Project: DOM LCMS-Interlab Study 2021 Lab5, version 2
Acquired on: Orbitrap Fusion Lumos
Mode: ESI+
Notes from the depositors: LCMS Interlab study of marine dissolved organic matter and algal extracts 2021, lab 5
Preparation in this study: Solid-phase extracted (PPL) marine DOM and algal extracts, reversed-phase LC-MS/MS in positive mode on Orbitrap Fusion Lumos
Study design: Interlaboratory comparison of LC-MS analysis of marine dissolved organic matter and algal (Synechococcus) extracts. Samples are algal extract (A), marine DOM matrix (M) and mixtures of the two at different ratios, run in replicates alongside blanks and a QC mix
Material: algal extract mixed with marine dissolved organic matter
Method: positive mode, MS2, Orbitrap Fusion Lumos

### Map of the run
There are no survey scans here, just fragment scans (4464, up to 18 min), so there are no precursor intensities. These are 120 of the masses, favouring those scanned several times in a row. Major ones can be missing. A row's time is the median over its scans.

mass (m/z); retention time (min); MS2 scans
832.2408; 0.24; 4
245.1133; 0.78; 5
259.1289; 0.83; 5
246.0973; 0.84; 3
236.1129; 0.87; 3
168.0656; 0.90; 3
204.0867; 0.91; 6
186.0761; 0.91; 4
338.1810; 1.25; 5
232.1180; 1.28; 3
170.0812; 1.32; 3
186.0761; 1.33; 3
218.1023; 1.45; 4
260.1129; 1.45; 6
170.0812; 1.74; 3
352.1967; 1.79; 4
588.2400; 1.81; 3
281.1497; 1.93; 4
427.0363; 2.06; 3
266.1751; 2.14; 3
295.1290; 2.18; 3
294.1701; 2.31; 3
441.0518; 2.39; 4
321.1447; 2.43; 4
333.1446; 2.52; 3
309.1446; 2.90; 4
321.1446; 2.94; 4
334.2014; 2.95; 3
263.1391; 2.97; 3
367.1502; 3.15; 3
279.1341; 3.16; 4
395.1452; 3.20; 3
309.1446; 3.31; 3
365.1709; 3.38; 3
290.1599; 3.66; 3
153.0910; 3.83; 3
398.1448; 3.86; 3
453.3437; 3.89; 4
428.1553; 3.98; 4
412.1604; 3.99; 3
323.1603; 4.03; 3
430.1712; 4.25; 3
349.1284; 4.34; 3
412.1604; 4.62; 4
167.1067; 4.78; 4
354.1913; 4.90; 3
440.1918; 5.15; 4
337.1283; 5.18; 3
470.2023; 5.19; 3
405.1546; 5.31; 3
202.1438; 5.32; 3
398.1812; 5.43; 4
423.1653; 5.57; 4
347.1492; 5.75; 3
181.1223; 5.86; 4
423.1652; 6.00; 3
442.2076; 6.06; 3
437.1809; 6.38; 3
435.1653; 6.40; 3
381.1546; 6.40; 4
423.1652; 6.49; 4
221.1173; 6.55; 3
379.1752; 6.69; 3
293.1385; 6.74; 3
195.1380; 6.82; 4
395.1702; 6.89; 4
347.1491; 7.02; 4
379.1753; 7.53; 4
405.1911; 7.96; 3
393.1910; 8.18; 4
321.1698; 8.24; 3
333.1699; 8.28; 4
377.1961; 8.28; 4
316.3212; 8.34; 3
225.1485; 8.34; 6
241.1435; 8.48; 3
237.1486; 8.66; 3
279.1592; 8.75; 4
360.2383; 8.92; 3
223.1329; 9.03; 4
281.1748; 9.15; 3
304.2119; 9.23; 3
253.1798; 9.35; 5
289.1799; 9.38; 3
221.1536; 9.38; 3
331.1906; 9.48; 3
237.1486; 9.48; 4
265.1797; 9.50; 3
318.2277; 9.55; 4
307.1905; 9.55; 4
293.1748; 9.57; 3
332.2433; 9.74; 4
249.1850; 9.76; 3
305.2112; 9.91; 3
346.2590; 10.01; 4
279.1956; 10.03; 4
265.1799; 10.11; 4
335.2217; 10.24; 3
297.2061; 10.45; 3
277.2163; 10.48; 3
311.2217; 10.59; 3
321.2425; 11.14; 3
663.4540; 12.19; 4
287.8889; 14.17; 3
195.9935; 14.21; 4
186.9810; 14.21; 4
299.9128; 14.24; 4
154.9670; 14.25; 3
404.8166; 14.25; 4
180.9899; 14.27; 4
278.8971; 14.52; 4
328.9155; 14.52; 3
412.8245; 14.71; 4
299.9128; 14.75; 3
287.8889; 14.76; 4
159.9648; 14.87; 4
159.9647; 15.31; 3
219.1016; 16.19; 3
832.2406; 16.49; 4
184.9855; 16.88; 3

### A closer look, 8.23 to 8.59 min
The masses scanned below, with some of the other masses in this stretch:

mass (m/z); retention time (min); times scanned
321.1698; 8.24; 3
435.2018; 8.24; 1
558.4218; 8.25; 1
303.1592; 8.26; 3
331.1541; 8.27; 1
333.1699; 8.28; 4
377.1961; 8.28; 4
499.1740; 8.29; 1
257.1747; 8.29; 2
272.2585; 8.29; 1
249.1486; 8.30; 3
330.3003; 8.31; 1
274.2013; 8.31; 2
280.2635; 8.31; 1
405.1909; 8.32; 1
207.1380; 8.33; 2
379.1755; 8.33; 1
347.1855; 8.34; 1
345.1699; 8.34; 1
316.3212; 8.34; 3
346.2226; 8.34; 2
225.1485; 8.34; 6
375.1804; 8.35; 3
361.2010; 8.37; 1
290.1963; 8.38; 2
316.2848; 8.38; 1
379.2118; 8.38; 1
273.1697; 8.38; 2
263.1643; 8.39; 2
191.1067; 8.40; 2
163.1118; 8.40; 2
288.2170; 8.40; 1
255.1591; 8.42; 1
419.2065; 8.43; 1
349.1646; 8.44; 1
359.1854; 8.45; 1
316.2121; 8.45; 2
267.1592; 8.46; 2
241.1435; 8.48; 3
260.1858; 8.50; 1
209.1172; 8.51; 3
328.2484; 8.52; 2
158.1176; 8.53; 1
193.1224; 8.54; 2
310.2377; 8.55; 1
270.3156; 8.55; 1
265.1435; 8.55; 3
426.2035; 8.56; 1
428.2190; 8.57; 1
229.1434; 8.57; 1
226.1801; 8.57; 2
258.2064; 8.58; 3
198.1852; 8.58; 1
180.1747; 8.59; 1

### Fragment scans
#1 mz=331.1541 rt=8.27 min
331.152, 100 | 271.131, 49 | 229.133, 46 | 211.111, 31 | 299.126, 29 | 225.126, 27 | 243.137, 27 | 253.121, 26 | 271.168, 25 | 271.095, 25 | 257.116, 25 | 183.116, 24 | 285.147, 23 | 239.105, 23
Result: Composition C19H23O5+; not identified further.
Peaks:
- 331.152 C19H23O5+ (precursor)
- 285.147 C18H21O3+ loss of CH2O2
- 271.095 C16H15O4+ loss of C3H8O
- 253.121 C17H17O2+ loss of C2H6O3
- 243.137 C16H19O2+ loss of C3H4O3
- 225.126 C16H17O+
- 211.111 C15H15O+
- 183.116 C14H15+

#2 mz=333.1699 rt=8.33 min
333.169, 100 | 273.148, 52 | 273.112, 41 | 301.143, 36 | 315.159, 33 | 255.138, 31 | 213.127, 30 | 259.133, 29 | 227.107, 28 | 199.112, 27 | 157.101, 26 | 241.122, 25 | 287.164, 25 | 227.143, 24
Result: Composition C19H25O5+; not identified further.
Peaks:
- 333.169 C19H25O5+ (precursor)
- 315.159 C19H23O4+ loss of H2O
- 301.143 C18H21O4+ loss of CH4O
- 287.164 C18H23O3+ loss of CH2O2
- 273.148 C17H21O3+ loss of C2H4O2
- 273.112 C16H17O4+ loss of C3H8O
- 259.133 C16H19O3+ loss of C3H6O2
- 255.138 C17H19O2+ loss of C2H6O3
- 241.122 C16H17O2+ loss of C3H8O3
- 227.143 C16H19O+
- 227.107 C15H15O2+
- 213.127 C15H17O+
- 199.112 C14H15O+
- 157.101 C12H13+

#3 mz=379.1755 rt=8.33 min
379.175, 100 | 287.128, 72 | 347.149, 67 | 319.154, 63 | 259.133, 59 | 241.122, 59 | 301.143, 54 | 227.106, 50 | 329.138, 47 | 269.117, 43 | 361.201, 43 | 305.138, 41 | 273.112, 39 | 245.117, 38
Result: C20H27O7+; most likely C20H26O7 as [M+H]+. No structure assigned.
Peaks:
- 379.175 C20H27O7+ (precursor)
- 347.149 C19H23O6+ loss of CH4O
- 329.138 C19H21O5+
- 319.154 C18H23O5+ loss of C2H4O2
- 305.138 C17H21O5+ loss of C3H6O2
- 301.143 C18H21O4+ loss of C2H6O3
- 287.128 C17H19O4+ loss of C3H8O3
- 273.112 C16H17O4+
- 269.117 C17H17O3+
- 259.133 C16H19O3+
- 245.117 C15H17O3+
- 241.122 C16H17O2+
- 227.106 C15H15O2+

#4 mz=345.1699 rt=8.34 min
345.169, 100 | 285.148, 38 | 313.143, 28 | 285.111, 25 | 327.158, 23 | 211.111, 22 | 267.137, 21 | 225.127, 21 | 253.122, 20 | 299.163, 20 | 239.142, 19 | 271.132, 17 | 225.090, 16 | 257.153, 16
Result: Composition C20H25O5+; not identified further.
Peaks:
- 345.169 C20H25O5+ (precursor)
- 327.158 C20H23O4+ loss of H2O
- 313.143 C19H21O4+ loss of CH4O
- 299.163 C19H23O3+ loss of CH2O2
- 285.148 C18H21O3+ loss of C2H4O2
- 285.111 C17H17O4+ loss of C3H8O
- 271.132 C17H19O3+ loss of C3H6O2
- 267.137 C18H19O2+ loss of C2H6O3
- 257.153 C17H21O2+ loss of C3H4O3
- 253.122 C17H17O2+ loss of C3H8O3
- 239.142 C17H19O+
- 225.127 C16H17O+
- 225.090 C15H13O2+
- 211.111 C15H15O+

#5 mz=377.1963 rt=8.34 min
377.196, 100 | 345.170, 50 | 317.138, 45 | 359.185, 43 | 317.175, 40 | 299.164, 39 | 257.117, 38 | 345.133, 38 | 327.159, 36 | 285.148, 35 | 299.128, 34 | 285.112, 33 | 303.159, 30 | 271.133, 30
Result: C21H29O6+; most likely C21H28O6 as [M+H]+. No structure assigned.
Peaks:
- 377.196 C21H29O6+ (precursor)
- 359.185 C21H27O5+ loss of H2O
- 345.170 C20H25O5+ loss of CH4O
- 327.159 C20H23O4+
- 317.175 C19H25O4+ loss of C2H4O2
- 317.138 C18H21O5+ loss of C3H8O
- 303.159 C18H23O4+ loss of C3H6O2
- 299.164 C19H23O3+ loss of C2H6O3
- 299.128 C18H19O4+
- 285.148 C18H21O3+ loss of C3H8O3
- 271.133 C17H19O3+
- 257.117 C16H17O3+

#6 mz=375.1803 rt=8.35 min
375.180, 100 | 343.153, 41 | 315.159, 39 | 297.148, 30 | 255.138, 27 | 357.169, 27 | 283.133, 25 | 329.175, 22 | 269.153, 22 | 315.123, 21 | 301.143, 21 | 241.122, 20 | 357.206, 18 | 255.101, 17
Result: Composition C21H27O6+; not identified further.
Peaks:
- 375.180 C21H27O6+ (precursor)
- 357.169 C21H25O5+ loss of H2O
- 343.153 C20H23O5+ loss of CH4O
- 329.175 C20H25O4+ loss of CH2O2
- 315.159 C19H23O4+ loss of C2H4O2
- 315.123 C18H19O5+ loss of C3H8O
- 301.143 C18H21O4+ loss of C3H6O2
- 297.148 C19H21O3+ loss of C2H6O3
- 283.133 C18H19O3+ loss of C3H8O3
- 269.153 C18H21O2+
- 255.138 C17H19O2+
- 255.101 C16H15O3+
- 241.122 C16H17O2+

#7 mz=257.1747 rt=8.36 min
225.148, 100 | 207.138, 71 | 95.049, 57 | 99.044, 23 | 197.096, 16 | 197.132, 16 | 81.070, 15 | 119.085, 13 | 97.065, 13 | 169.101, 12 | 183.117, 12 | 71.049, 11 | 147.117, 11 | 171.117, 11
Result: C14H25O4+; most likely C14H24O4 as [M+H]+. No structure assigned.
Peaks:
- 225.148 C13H21O3+ loss of CH4O
- 207.138 C13H19O2+
- 171.117 C13H15+
- 169.101 C13H13+
- 147.117 C11H15+
- 119.085 C9H11+
- 99.044 C5H7O2+
- 97.065 C6H9O+
- 95.049 C6H7O+
- 81.070 C6H9+
- 71.049 C4H7O+

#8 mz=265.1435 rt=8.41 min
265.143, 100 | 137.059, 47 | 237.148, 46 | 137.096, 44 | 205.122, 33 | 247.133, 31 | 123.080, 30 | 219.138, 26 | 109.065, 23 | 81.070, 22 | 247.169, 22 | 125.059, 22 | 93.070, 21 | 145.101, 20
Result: Composition C15H21O4+; not identified further.
Peaks:
- 265.143 C15H21O4+ (precursor)
- 247.133 C15H19O3+ loss of H2O
- 237.148 C14H21O3+ loss of CO
- 219.138 C14H19O2+ loss of CH2O2
- 205.122 C13H17O2+ loss of C2H4O2
- 145.101 C11H13+
- 137.096 C9H13O+
- 137.059 C8H9O2+
- 125.059 C7H9O2+
- 123.080 C8H11O+
- 109.065 C7H9O+
- 93.070 C7H9+
- 81.070 C6H9+

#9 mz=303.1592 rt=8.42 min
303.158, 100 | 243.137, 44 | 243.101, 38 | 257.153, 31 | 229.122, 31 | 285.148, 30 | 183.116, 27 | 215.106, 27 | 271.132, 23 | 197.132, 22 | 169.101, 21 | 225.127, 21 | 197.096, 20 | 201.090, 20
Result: Composition C18H23O4+; not identified further.
Peaks:
- 303.158 C18H23O4+ (precursor)
- 285.148 C18H21O3+ loss of H2O
- 271.132 C17H19O3+ loss of CH4O
- 257.153 C17H21O2+ loss of CH2O2
- 243.137 C16H19O2+ loss of C2H4O2
- 243.101 C15H15O3+ loss of C3H8O
- 229.122 C15H17O2+ loss of C3H6O2
- 225.127 C16H17O+ loss of C2H6O3
- 215.106 C14H15O2+ loss of C4H8O2
- 201.090 C13H13O2+
- 197.132 C15H17+
- 197.096 C14H13O+
- 183.116 C14H15+
- 169.101 C13H13+

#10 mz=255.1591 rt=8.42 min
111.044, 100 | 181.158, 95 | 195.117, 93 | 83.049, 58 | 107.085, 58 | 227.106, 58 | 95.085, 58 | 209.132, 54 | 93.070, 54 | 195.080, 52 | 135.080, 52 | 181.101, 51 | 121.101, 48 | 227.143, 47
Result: Composition C14H23O4+; not identified further.
Peaks:
- 181.158 C12H21O+ loss of C2H2O3
- 135.080 C9H11O+
- 121.101 C9H13+
- 111.044 C6H7O2+
- 107.085 C8H11+
- 95.085 C7H11+
- 93.070 C7H9+
- 83.049 C5H7O+

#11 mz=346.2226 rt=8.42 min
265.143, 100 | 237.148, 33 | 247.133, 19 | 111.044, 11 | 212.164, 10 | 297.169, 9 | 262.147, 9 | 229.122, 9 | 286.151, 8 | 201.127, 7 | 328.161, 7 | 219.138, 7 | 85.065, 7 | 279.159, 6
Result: C17H32NO6+; most likely C17H28O6 as [M+NH4]+. No structure assigned.
Peaks:
- 297.169 C16H25O5+
- 279.159 C16H23O4+
- 265.143 C15H21O4+
- 247.133 C15H19O3+
- 237.148 C14H21O3+
- 229.122 C15H17O2+
- 219.138 C14H19O2+
- 212.164 C12H22NO2+
- 201.127 C14H17O+
- 111.044 C6H7O2+
- 85.065 C5H9O+

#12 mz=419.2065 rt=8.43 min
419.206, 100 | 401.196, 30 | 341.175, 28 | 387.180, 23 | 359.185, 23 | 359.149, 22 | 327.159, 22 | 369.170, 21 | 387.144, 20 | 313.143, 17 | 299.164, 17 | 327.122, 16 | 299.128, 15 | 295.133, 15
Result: Best formula C23H30O7 as [M+H]+; not identified further.
Peaks:
- 419.206 C23H31O7+ (precursor)
- 401.196 C23H29O6+ loss of H2O
- 387.180 C22H27O6+ loss of CH4O
- 359.185 C21H27O5+ loss of C2H4O2
- 359.149 C20H23O6+ loss of C3H8O
- 341.175 C21H25O4+ loss of C2H6O3
- 327.159 C20H23O4+ loss of C3H8O3
- 313.143 C19H21O4+
- 299.164 C19H23O3+
- 299.128 C18H19O4+

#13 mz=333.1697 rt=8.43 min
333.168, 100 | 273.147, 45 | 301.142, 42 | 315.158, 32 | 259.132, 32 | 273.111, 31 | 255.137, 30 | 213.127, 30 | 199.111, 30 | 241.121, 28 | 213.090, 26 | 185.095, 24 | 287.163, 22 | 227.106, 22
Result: Composition C19H25O5+; not identified further.
Peaks:
- 333.168 C19H25O5+ (precursor)
- 301.142 C18H21O4+ loss of CH4O
- 287.163 C18H23O3+ loss of CH2O2
- 273.147 C17H21O3+ loss of C2H4O2
- 273.111 C16H17O4+ loss of C3H8O
- 259.132 C16H19O3+ loss of C3H6O2
- 255.137 C17H19O2+ loss of C2H6O3
- 241.121 C16H17O2+ loss of C3H8O3
- 227.106 C15H15O2+
- 213.127 C15H17O+
- 213.090 C14H13O2+
- 199.111 C14H15O+
- 185.095 C13H13O+

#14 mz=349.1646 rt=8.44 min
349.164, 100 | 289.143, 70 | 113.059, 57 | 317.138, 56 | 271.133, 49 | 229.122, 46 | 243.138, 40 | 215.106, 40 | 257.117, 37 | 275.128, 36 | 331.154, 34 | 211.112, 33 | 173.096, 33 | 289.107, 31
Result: Composition C19H25O6+; not identified further.
Peaks:
- 349.164 C19H25O6+ (precursor)
- 331.154 C19H23O5+ loss of H2O
- 317.138 C18H21O5+ loss of CH4O
- 289.143 C17H21O4+ loss of C2H4O2
- 289.107 C16H17O5+ loss of C3H8O
- 275.128 C16H19O4+ loss of C3H6O2
- 271.133 C17H19O3+ loss of C2H6O3
- 257.117 C16H17O3+ loss of C3H8O3
- 243.138 C16H19O2+
- 229.122 C15H17O2+
- 215.106 C14H15O2+
- 211.112 C15H15O+
- 173.096 C12H13O+
- 113.059 C6H9O2+

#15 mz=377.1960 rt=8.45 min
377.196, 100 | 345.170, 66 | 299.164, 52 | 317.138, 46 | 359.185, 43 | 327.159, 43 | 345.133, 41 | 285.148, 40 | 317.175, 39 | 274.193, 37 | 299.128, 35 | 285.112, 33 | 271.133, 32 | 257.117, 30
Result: C21H29O6+; most likely C21H28O6 as [M+H]+. No structure assigned.
Peaks:
- 377.196 C21H29O6+ (precursor)
- 359.185 C21H27O5+ loss of H2O
- 345.170 C20H25O5+ loss of CH4O
- 327.159 C20H23O4+
- 317.175 C19H25O4+ loss of C2H4O2
- 317.138 C18H21O5+ loss of C3H8O
- 299.164 C19H23O3+ loss of C2H6O3
- 299.128 C18H19O4+
- 285.148 C18H21O3+ loss of C3H8O3
- 274.193 C18H26O2+•
- 271.133 C17H19O3+
- 257.117 C16H17O3+

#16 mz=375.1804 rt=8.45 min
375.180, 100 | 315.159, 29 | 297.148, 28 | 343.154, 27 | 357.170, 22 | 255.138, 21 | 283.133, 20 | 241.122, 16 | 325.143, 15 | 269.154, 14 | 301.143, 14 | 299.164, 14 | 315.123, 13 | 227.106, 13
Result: Composition C21H27O6+; not identified further.
Peaks:
- 375.180 C21H27O6+ (precursor)
- 357.170 C21H25O5+ loss of H2O
- 343.154 C20H23O5+ loss of CH4O
- 325.143 C20H21O4+
- 315.159 C19H23O4+ loss of C2H4O2
- 315.123 C18H19O5+ loss of C3H8O
- 301.143 C18H21O4+ loss of C3H6O2
- 299.164 C19H23O3+ loss of C2H4O3
- 297.148 C19H21O3+ loss of C2H6O3
- 283.133 C18H19O3+ loss of C3H8O3
- 269.154 C18H21O2+
- 255.138 C17H19O2+
- 241.122 C16H17O2+
- 227.106 C15H15O2+

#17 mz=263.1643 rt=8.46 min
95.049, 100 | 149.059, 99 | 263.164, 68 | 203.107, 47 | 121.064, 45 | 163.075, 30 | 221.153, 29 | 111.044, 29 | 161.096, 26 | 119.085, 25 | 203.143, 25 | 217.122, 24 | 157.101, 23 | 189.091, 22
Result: Composition C16H23O3+; not identified further.
Peaks:
- 263.164 C16H23O3+ (precursor)
- 221.153 C14H21O2+ loss of C2H2O
- 217.122 C14H17O2+ loss of C2H6O
- 203.143 C14H19O+ loss of C2H4O2
- 203.107 C13H15O2+ loss of C3H8O
- 189.091 C12H13O2+ loss of C4H10O
- 163.075 C10H11O2+
- 161.096 C11H13O+
- 157.101 C12H13+
- 149.059 C9H9O2+
- 121.064 C8H9O+
- 119.085 C9H11+
- 111.044 C6H7O2+
- 95.049 C6H7O+

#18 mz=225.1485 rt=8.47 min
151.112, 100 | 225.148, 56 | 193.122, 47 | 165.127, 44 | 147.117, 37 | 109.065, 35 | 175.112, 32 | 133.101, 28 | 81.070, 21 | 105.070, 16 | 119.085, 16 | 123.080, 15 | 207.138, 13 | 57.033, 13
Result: Composition C13H21O3+; not identified further.
Peaks:
- 225.148 C13H21O3+ (precursor)
- 207.138 C13H19O2+ loss of H2O
- 193.122 C12H17O2+ loss of CH4O
- 175.112 C12H15O+
- 165.127 C11H17O+ loss of C2H4O2
- 151.112 C10H15O+ loss of C3H6O2
- 147.117 C11H15+ loss of C2H6O3
- 133.101 C10H13+ loss of C3H8O3
- 123.080 C8H11O+
- 119.085 C9H11+
- 109.065 C7H9O+
- 105.070 C8H9+
- 81.070 C6H9+
- 57.033 C3H5O+

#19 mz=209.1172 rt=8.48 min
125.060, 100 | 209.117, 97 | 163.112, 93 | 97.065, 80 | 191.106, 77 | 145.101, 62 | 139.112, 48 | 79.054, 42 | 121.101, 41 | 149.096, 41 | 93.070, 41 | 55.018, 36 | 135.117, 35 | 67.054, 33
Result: Composition C12H17O3+; not identified further.
Peaks:
- 209.117 C12H17O3+ (precursor)
- 191.106 C12H15O2+ loss of H2O
- 163.112 C11H15O+ loss of CH2O2
- 149.096 C10H13O+ loss of C2H4O2
- 145.101 C11H13+ loss of CH2O2 + H2O
- 139.112 C9H15O+ loss of C3H2O2
- 135.117 C10H15+ loss of C2H2O3
- 125.060 C7H9O2+ loss of C5H8O
- 121.101 C9H13+ loss of C3H4O3
- 97.065 C6H9O+
- 93.070 C7H9+
- 79.054 C6H7+
- 67.054 C5H7+
- 55.018 C3H3O+

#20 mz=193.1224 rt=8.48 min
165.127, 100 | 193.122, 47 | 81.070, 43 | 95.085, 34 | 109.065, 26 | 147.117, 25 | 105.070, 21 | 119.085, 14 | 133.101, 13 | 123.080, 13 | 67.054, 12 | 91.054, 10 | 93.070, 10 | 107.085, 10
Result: Composition C12H17O2+; not identified further.
Peaks:
- 193.122 C12H17O2+ (precursor)
- 165.127 C11H17O+ loss of CO
- 147.117 C11H15+ loss of CH2O2
- 133.101 C10H13+ loss of C2H4O2
- 123.080 C8H11O+ loss of C4H6O
- 119.085 C9H11+ loss of C3H6O2
- 109.065 C7H9O+ loss of C5H8O
- 107.085 C8H11+ loss of C4H6O2
- 105.070 C8H9+ loss of C4H8O2
- 95.085 C7H11+ loss of C5H6O2
- 93.070 C7H9+
- 91.054 C7H7+
- 81.070 C6H9+
- 67.054 C5H7+

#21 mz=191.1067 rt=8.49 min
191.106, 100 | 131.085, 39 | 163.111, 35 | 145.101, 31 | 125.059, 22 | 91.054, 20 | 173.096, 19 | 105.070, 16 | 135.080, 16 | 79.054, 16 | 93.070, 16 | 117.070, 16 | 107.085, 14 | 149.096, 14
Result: Composition C12H15O2+; not identified further.
Peaks:
- 191.106 C12H15O2+ (precursor)
- 173.096 C12H13O+ loss of H2O
- 163.111 C11H15O+ loss of CO
- 149.096 C10H13O+ loss of C2H2O
- 145.101 C11H13+ loss of CH2O2
- 135.080 C9H11O+ loss of C3H4O
- 131.085 C10H11+ loss of C2H4O2
- 125.059 C7H9O2+ loss of C5H6
- 117.070 C9H9+ loss of C3H6O2
- 107.085 C8H11+ loss of C4H4O2
- 105.070 C8H9+ loss of C4H6O2
- 93.070 C7H9+ loss of C5H6O2
- 91.054 C7H7+
- 79.054 C6H7+

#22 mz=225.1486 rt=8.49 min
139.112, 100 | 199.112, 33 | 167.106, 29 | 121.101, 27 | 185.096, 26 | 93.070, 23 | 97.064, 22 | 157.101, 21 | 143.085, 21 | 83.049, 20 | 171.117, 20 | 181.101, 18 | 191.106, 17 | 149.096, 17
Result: Composition C13H21O3+; not identified further.
Peaks:
- 191.106 C12H15O2+
- 171.117 C13H15+ loss of 3 H2O
- 167.106 C10H15O2+ loss of C3H6O
- 157.101 C12H13+
- 149.096 C10H13O+ loss of C3H8O2
- 143.085 C11H11+
- 139.112 C9H15O+ loss of C4H6O2
- 121.101 C9H13+
- 97.064 C6H9O+
- 93.070 C7H9+
- 83.049 C5H7O+

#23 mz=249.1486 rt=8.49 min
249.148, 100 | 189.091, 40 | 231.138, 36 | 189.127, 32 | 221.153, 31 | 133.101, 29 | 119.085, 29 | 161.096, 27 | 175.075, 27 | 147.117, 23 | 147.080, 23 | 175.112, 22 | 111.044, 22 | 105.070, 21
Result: Composition C15H21O3+; not identified further.
Peaks:
- 249.148 C15H21O3+ (precursor)
- 231.138 C15H19O2+ loss of H2O
- 221.153 C14H21O2+ loss of CO
- 189.127 C13H17O+ loss of C2H4O2
- 189.091 C12H13O2+ loss of C3H8O
- 175.112 C12H15O+ loss of C3H6O2
- 175.075 C11H11O2+ loss of C4H10O
- 161.096 C11H13O+ loss of C4H8O2
- 147.117 C11H15+
- 147.080 C10H11O+
- 133.101 C10H13+
- 119.085 C9H11+
- 111.044 C6H7O2+
- 105.070 C8H9+

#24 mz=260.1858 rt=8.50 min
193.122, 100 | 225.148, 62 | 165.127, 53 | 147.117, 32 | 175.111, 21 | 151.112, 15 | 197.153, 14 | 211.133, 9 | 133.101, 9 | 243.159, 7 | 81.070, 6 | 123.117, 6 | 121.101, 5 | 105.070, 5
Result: Composition C13H26NO4+; not identified further.
Peaks:
- 243.159 C13H23O4+ loss of NH3
- 225.148 C13H21O3+ loss of H2O + NH3
- 211.133 C12H19O3+
- 197.153 C12H21O2+ loss of CH5NO2
- 193.122 C12H17O2+
- 175.111 C12H15O+
- 165.127 C11H17O+
- 151.112 C10H15O+
- 147.117 C11H15+
- 133.101 C10H13+
- 123.117 C9H15+
- 121.101 C9H13+
- 105.070 C8H9+
- 81.070 C6H9+

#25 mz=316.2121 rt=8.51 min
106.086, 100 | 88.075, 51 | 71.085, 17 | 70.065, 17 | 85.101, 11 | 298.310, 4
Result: Composition C16H30NO5+; not identified further.
Peaks:
- 85.101 C6H13+
- 71.085 C5H11+

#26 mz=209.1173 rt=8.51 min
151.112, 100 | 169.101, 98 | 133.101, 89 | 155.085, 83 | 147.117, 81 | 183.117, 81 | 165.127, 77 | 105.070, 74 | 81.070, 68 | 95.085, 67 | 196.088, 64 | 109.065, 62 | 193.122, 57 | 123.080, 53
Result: Composition C12H17O3+; not identified further.
Peaks:
- 165.127 C11H17O+ loss of CO2
- 155.085 C12H11+ loss of 3 H2O
- 151.112 C10H15O+ loss of C2H2O2
- 147.117 C11H15+ loss of CH2O3
- 133.101 C10H13+ loss of C2H4O3
- 123.080 C8H11O+ loss of C4H6O2
- 109.065 C7H9O+
- 105.070 C8H9+
- 95.085 C7H11+
- 81.070 C6H9+

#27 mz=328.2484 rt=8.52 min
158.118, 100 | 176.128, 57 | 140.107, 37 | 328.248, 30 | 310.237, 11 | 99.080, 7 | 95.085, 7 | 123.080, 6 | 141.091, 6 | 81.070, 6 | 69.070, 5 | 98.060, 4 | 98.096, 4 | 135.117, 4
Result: Level 3: C18H33NO4 | [M+H]+ | CC(C)CC1NC(=O)CCCCCCCC(C)OC(=O)CC1O or isomer.
Peaks:
- 328.248 C18H34NO4+ (precursor)
- 310.237 C18H32NO3+ loss of H2O
- 176.128 C8H18NO3+
- 158.118 C8H16NO2+
- 140.107 C8H14NO+
- 135.117 C10H15+
- 123.080 C8H11O+

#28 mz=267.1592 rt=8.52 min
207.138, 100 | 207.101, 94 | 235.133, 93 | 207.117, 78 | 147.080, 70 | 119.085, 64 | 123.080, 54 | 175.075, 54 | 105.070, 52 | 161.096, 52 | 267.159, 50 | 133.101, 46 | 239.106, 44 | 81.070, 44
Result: Composition C15H23O4+; not identified further.
Peaks:
- 267.159 C15H23O4+ (precursor)
- 235.133 C14H19O3+ loss of CH4O
- 207.138 C13H19O2+ loss of C2H4O2
- 207.101 C12H15O3+ loss of C3H8O
- 161.096 C11H13O+
- 147.080 C10H11O+
- 133.101 C10H13+
- 123.080 C8H11O+
- 119.085 C9H11+
- 105.070 C8H9+
- 81.070 C6H9+

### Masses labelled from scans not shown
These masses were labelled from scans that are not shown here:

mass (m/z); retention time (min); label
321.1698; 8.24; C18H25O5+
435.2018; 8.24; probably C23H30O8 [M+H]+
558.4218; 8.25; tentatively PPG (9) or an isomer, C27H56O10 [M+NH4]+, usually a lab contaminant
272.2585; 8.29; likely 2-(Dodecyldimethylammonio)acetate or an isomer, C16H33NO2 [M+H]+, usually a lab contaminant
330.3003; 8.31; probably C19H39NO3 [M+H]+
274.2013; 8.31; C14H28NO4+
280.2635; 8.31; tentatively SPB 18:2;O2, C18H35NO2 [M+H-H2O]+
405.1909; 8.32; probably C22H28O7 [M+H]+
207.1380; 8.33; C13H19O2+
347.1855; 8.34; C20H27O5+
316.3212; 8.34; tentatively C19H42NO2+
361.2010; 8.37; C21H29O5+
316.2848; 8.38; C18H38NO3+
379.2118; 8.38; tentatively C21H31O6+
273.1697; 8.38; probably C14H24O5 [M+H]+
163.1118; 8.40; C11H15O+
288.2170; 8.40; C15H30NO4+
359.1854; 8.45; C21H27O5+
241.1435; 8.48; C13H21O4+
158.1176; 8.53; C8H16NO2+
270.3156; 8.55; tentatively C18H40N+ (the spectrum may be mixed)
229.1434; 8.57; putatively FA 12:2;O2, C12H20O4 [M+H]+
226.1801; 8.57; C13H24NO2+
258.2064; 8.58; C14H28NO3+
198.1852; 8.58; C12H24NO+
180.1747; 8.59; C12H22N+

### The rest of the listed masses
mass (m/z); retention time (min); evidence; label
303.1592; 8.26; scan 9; C18H23O4+
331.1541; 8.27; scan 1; C19H23O5+
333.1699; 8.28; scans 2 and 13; C19H25O5+
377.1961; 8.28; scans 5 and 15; probably C21H28O6 [M+H]+
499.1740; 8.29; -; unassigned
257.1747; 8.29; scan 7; probably C14H24O4 [M+H]+
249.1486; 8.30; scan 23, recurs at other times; C15H21O3+ (perhaps background, or a peak's tail)
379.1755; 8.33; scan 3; probably C20H26O7 [M+H]+
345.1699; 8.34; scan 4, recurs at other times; C20H25O5+ (perhaps background, or a peak's tail)
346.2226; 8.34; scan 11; probably C17H28O6 [M+NH4]+
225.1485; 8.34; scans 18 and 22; C13H21O3+
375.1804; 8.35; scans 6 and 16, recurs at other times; C21H27O6+ (perhaps background, or a peak's tail)
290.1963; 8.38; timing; probably [M+NH4]+ of the molecule that gives 273.1697 (C14H24O5)
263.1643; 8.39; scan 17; C16H23O3+
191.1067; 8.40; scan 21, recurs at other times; C12H15O2+ (perhaps background, or a peak's tail)
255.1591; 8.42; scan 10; C14H23O4+
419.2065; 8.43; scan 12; probably C23H30O7 [M+H]+
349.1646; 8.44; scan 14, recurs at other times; C19H25O6+ (perhaps background, or a peak's tail)
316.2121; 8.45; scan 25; C16H30NO5+
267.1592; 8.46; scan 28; C15H23O4+
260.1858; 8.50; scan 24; C13H26NO4+
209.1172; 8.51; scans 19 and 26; C12H17O3+
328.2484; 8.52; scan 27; tentatively CC(C)CC1NC(=O)CCCCCCCC(C)OC(=O)CC1O or an isomer, C18H33NO4 [M+H]+
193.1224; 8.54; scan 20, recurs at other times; C12H17O2+ (perhaps background, or a peak's tail)
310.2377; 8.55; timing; probably [M+H-H2O]+ of the molecule that gives 328.2484 (tentatively CC(C)CC1NC(=O)CCCCCCCC(C)OC(=O)CC1O or an isomer)
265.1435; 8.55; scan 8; C15H21O4+
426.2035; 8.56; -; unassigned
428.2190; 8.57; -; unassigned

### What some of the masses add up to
- At 8.38 min, 2 masses probably come from one molecule, C14H24O5: 273.1697 [M+H]+ and 290.1963 [M+NH4]+.
- At 8.52 min, 2 masses probably come from one molecule, tentatively CC(C)CC1NC(=O)CCCCCCCC(C)OC(=O)CC1O or an isomer (C18H33NO4): 328.2484 [M+H]+ and 310.2377 [M+H-H2O]+.